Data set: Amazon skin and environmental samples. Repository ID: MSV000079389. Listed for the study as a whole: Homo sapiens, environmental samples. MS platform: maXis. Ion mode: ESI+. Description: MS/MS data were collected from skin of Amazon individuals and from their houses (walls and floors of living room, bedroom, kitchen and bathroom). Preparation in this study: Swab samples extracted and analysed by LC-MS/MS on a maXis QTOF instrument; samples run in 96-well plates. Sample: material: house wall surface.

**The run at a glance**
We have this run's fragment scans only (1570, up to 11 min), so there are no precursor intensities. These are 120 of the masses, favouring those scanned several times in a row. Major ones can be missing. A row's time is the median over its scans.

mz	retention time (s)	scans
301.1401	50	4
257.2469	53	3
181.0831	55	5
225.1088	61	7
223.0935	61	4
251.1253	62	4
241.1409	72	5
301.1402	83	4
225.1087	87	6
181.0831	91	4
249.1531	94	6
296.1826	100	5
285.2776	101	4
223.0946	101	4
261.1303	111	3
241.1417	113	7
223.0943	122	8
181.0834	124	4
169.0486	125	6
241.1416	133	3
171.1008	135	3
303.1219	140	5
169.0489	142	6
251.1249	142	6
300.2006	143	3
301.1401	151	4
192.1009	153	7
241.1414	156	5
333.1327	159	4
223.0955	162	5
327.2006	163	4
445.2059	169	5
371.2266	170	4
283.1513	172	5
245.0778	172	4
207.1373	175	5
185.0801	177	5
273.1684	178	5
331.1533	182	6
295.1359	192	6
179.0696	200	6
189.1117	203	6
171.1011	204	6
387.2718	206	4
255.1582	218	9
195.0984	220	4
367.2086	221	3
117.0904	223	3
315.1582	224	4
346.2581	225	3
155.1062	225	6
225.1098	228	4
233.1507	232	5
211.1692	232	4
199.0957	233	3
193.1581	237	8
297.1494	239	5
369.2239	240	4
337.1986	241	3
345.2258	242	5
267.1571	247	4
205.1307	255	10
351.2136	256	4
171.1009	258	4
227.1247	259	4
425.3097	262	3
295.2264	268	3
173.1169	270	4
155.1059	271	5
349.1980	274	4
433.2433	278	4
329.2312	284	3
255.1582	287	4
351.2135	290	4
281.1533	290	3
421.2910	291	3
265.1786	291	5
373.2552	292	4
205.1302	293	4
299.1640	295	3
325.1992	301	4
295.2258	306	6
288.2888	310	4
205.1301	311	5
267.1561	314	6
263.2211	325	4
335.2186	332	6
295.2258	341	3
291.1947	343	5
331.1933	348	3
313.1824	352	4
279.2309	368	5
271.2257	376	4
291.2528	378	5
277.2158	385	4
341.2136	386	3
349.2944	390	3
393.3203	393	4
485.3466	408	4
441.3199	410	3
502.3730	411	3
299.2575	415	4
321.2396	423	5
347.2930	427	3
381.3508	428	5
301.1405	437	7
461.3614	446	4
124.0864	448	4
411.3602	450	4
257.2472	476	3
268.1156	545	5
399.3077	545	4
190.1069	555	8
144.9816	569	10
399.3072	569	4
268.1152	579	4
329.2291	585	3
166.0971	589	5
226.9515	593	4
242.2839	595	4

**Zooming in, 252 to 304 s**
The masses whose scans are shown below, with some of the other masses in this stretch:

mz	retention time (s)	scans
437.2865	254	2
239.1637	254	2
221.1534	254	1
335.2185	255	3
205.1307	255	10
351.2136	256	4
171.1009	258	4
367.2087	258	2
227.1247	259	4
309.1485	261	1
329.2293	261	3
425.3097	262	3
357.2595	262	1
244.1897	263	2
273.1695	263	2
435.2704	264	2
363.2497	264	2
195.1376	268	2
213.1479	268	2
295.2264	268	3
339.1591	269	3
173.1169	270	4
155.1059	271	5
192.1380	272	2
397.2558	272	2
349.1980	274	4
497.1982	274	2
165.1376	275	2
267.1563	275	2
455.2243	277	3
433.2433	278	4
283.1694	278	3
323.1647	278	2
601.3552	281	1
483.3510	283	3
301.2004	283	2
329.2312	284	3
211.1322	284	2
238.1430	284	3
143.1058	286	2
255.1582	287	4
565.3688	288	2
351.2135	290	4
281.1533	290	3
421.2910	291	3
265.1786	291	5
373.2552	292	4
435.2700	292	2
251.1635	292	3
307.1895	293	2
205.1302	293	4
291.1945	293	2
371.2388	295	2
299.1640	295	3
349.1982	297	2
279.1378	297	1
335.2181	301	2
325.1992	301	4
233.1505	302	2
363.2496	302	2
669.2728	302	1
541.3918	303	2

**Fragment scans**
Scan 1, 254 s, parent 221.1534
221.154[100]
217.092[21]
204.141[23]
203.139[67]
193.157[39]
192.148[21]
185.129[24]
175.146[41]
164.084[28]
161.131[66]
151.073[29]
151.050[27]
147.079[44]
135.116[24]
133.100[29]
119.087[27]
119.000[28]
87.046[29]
Ion formula C14H21O2+; adduct and structure open.

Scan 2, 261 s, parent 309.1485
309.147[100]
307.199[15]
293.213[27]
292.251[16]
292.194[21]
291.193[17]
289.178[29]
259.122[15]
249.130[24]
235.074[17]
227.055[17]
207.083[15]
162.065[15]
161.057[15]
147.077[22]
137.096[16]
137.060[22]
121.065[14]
Best ion formula, uncertain: C20H21O3+. This scan alone may not settle the call. Some main peaks are unassigned, so the spectrum may be mixed.

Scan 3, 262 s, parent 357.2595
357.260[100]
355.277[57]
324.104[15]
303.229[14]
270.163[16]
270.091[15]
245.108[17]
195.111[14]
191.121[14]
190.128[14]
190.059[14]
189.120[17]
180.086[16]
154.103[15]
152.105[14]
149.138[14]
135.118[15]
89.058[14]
Small ions: 135.118 C10H15+. Formula: undetermined. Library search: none.

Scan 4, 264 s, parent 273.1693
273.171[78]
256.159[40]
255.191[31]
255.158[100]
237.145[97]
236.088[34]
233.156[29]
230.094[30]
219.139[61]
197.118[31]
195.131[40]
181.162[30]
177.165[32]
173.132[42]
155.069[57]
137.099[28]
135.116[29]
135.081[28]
Best ion formula, uncertain: C14H25O5+. Some main peaks are unassigned, so the spectrum may be mixed.

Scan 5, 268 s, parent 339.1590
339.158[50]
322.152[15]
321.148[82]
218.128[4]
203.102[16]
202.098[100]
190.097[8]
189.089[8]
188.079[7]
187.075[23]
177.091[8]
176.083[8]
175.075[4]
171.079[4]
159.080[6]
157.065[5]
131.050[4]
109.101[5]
Ion formula C21H23O4+; adduct and structure open.
Annotated peaks:
  m/z 109.101 C8H13+
  m/z 157.065 C11H9O+
  m/z 159.080 C11H11O+
  m/z 177.091 C11H13O2+
  m/z 187.075 C12H11O2+
  m/z 202.098 C13H14O2+•
  m/z 321.148 C21H21O3+
  m/z 339.158 C21H23O4+ precursor

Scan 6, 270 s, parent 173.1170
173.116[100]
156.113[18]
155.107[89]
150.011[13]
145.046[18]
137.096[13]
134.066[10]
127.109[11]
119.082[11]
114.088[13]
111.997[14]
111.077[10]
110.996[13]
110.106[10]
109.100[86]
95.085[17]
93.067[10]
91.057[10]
Ion formula C9H17O3+; adduct and structure open. This scan alone may not settle the call.

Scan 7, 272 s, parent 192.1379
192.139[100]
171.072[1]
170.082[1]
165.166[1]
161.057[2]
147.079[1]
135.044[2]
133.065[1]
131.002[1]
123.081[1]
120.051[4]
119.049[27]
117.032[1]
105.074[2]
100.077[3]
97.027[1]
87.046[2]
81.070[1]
Ion formula C12H18NO+; adduct and structure open. Class: Benzene and substituted derivatives.
Annotated peaks:
  m/z 81.070 C6H9+
  m/z 119.049 C8H7O+
  m/z 123.081 C8H11O+
  m/z 133.065 C9H9O+
  m/z 192.139 C12H18NO+ precursor

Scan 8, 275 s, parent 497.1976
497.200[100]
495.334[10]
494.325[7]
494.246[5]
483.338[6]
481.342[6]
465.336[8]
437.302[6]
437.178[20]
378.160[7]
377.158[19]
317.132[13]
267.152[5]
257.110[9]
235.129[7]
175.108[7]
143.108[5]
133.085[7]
Precursor loses C2H4O2 to 437.178, C6H12O6 to 317.132. Formula: undetermined. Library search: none.

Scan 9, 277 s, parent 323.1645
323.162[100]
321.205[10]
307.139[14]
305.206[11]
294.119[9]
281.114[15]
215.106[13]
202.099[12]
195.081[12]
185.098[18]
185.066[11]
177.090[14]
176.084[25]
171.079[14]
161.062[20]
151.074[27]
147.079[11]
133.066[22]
Best ion formula, uncertain: C21H23O3+.

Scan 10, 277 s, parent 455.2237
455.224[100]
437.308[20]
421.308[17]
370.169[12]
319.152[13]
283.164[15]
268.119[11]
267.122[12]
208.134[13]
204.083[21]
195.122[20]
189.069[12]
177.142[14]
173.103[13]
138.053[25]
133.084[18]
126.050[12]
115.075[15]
Best ion formula, uncertain: C21H36NaO9+. This ion alone may not settle the call.

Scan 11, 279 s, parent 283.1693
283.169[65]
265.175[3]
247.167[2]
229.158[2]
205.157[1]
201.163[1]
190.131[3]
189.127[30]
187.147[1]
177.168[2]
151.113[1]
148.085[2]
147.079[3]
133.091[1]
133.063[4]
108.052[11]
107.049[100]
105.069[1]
Ion formula C19H23O2+; adduct and structure open.
Annotated peaks:
  m/z 107.049 C7H7O+
  m/z 189.127 C13H17O+
  m/z 283.169 C19H23O2+ precursor
Chance of each structure for C19H24O3 [M+H-H2O]+:
  Centrolobol, Oc1ccc(CCCCC(O)CCc2ccc(O)cc2)cc1, p=10%
  not listed, p=90%

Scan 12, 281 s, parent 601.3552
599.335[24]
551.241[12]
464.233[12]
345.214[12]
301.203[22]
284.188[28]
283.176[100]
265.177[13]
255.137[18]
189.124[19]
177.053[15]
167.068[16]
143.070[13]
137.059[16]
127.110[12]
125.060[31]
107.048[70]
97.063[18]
Best ion formula, uncertain: C38H49O6+. This scan alone may not settle the call. Some main peaks are unassigned, so the spectrum may be mixed.

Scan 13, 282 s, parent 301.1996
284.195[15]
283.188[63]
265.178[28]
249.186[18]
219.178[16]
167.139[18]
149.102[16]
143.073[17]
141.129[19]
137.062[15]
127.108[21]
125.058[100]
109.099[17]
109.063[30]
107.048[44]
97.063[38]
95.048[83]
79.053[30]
Best ion formula, uncertain: C16H29O5+. This scan alone may not settle the call. Some main peaks are unassigned, so the spectrum may be mixed.

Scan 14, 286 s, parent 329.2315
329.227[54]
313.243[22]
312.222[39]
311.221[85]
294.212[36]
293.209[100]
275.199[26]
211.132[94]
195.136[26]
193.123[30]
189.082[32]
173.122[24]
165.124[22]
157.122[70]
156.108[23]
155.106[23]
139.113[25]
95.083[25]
Precursor loses H2O to 311.221, 2 H2O to 293.209, 3 H2O to 275.199. Formula: undetermined. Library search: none.

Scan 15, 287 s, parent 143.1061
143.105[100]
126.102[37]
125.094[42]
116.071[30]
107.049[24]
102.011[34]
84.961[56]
Ion formula C8H15O2+; adduct and structure open. This scan alone may not settle the call.

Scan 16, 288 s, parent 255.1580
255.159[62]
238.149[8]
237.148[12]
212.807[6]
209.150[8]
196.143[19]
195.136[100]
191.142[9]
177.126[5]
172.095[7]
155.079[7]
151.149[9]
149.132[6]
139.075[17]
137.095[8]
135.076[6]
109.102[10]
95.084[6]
Precursor loses H2O to 237.148, C2H4O2 to 195.136. Small ions: 151.149 C11H19+, 149.132 C11H17+, 109.102 C8H13+. Formula: undetermined. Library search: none.

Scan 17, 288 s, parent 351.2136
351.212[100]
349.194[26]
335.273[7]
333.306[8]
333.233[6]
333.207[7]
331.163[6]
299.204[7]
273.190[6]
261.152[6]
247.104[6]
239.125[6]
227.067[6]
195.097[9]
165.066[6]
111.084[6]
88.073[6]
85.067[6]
Best ion formula, uncertain: C18H32NaO5+. This ion alone may not settle the call.

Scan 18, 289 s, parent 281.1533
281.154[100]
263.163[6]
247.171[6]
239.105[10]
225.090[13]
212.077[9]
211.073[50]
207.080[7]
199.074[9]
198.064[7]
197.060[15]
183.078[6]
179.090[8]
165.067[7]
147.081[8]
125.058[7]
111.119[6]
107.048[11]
Best ion formula, uncertain: C19H21O2+.

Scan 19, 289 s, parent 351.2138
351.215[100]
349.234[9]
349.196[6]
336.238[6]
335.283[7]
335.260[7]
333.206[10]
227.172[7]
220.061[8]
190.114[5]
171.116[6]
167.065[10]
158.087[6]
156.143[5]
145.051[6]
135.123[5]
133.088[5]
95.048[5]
Best ion formula, uncertain: C18H32NaO5+. This ion alone may not settle the call.

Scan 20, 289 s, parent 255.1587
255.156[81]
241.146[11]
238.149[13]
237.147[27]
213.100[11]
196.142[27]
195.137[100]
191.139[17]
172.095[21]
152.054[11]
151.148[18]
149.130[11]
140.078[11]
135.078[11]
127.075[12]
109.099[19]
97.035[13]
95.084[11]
Precursor loses H2O to 237.147, C2H4O2 to 195.137, C6H10O4 to 109.099. Tentative formulas, best first: C14H23O4+, score 0.59. If right, neutral C14H22O4, [M+H]+. Assuming C14H23O4+: assigned ions: 195.137 C12H19O2+, 151.148 C11H19+, 127.075 C7H11O2+, 95.084 C7H11+. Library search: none.

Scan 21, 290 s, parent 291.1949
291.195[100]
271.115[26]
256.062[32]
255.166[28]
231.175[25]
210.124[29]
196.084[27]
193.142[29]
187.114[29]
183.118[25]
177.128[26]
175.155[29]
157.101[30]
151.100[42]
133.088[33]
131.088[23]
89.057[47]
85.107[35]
Best ion formula, uncertain: C18H27O3+. This scan alone may not settle the call. Some main peaks are unassigned, so the spectrum may be mixed.

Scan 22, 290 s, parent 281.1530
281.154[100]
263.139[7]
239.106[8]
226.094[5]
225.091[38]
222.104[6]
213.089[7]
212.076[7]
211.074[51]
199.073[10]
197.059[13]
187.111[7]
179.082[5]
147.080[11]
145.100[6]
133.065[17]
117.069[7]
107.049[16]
C19H21O2+; most likely C19H20O2 as [M+H]+. No structure assigned.
Annotated peaks:
  m/z 107.049 C7H7O+
  m/z 117.069 C9H9+
  m/z 133.065 C9H9O+
  m/z 147.080 C10H11O+
  m/z 187.111 C13H15O+
  m/z 197.059 C13H9O2+
  m/z 211.074 C14H11O2+
  m/z 222.104 C16H14O+•
  m/z 225.091 C15H13O2+
  m/z 239.106 C16H15O2+
  m/z 281.154 C19H21O2+ precursor
Chance of each structure for C19H20O2 [M+H]+:
  Oc1ccc2cc1-c1cc(ccc1O)CCCC=CCC2 (in silico), p=7%
  Oc1ccc2cc1Oc1ccc(cc1)CCCC=CCC2, p=4%
  not listed, p=89%

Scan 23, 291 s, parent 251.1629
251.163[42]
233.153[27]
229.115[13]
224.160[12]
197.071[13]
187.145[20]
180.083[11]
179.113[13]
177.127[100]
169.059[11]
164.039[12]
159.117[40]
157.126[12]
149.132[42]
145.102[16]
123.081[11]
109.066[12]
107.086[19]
Best ion formula, uncertain: C15H23O3+.
Annotated peaks:
  m/z 107.086 C8H11+
  m/z 109.066 C7H9O+
  m/z 123.081 C8H11O+
  m/z 145.102 C11H13+
  m/z 149.132 C11H17+
  m/z 159.117 C12H15+
  m/z 177.127 C12H17O+
  m/z 233.153 C15H21O2+
  m/z 251.163 C15H23O3+ precursor

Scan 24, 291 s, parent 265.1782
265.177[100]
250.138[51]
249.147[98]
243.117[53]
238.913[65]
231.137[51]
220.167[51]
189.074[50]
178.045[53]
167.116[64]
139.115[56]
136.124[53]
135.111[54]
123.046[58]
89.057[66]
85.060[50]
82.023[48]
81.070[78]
Best ion formula, uncertain: C14H26NaO3+. This ion alone may not settle the call. Some main peaks are unassigned, so the spectrum may be mixed.

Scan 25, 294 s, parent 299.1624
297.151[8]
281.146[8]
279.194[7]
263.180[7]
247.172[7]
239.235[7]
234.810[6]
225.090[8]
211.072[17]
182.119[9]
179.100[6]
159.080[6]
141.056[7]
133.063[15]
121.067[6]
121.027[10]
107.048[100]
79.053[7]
Best ion formula, uncertain: C17H24NaO3+.
Annotated peaks:
  m/z 107.048 C7H7O+
  m/z 121.027 C5H6NaO2+
  m/z 133.063 C7H10NaO+
  m/z 159.080 C11H11O+
  m/z 211.072 C12H12NaO2+
  m/z 225.090 C13H14NaO2+

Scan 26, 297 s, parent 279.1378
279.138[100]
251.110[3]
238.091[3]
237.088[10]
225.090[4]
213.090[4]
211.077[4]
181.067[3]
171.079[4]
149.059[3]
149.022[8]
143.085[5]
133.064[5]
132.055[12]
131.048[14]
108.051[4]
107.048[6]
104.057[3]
Best ion formula, uncertain: C19H19O2+.

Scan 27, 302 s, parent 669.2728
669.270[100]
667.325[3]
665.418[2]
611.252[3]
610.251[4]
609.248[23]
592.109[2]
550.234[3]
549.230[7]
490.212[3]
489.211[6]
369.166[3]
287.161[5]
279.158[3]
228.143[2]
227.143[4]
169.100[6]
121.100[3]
Precursor loses C2H4O2 to 609.248, C6H12O6 to 489.211. Formula: undetermined. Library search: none.

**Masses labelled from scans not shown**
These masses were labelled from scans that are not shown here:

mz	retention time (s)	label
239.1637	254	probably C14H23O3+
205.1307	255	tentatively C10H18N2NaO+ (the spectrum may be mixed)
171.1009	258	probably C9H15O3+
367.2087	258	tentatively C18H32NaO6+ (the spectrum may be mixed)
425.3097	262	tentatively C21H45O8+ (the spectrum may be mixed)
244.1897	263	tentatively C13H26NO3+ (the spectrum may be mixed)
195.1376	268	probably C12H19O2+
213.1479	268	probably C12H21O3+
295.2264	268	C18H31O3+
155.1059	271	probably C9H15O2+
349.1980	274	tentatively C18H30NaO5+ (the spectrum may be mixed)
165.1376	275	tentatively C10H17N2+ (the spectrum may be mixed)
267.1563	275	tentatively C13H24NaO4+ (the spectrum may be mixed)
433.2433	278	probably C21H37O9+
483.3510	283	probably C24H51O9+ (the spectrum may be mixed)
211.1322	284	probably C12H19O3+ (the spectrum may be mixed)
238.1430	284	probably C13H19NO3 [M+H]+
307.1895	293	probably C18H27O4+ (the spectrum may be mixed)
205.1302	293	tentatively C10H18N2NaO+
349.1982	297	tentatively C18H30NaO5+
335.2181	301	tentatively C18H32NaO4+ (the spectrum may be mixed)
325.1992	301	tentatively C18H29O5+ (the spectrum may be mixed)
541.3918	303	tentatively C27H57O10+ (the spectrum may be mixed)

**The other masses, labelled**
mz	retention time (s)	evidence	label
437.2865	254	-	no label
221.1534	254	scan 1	probably C14H21O2+
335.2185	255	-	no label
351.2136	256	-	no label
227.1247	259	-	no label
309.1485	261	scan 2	tentatively C20H21O3+ (the spectrum may be mixed)
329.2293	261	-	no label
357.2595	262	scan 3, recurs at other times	no label (perhaps background, or a peak's tail)
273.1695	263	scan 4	tentatively C14H25O5+ (the spectrum may be mixed)
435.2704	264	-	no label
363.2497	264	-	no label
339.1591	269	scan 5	C21H23O4+
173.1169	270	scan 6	probably C9H17O3+
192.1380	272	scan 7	C12H18NO+
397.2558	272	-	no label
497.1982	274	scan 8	no label
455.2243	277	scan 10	tentatively C21H36NaO9+
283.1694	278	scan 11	C19H23O2+
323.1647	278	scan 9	tentatively C21H23O3+
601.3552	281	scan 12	tentatively C38H49O6+ (the spectrum may be mixed)
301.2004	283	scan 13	tentatively C16H29O5+ (the spectrum may be mixed)
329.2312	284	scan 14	no label
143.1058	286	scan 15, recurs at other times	probably C8H15O2+ (perhaps background, or a peak's tail)
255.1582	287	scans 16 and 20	no label
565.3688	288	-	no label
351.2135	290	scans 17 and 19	tentatively C18H32NaO5+
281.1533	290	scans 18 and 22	probably C19H20O2 [M+H]+
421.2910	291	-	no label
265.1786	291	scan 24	tentatively C14H26NaO3+ (the spectrum may be mixed)
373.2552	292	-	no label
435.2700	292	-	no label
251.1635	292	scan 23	tentatively C15H23O3+
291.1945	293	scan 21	tentatively C18H27O3+ (the spectrum may be mixed)
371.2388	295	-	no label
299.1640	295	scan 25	tentatively C17H24NaO3+
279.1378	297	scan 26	tentatively C19H19O2+
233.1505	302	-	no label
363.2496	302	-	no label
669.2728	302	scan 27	no label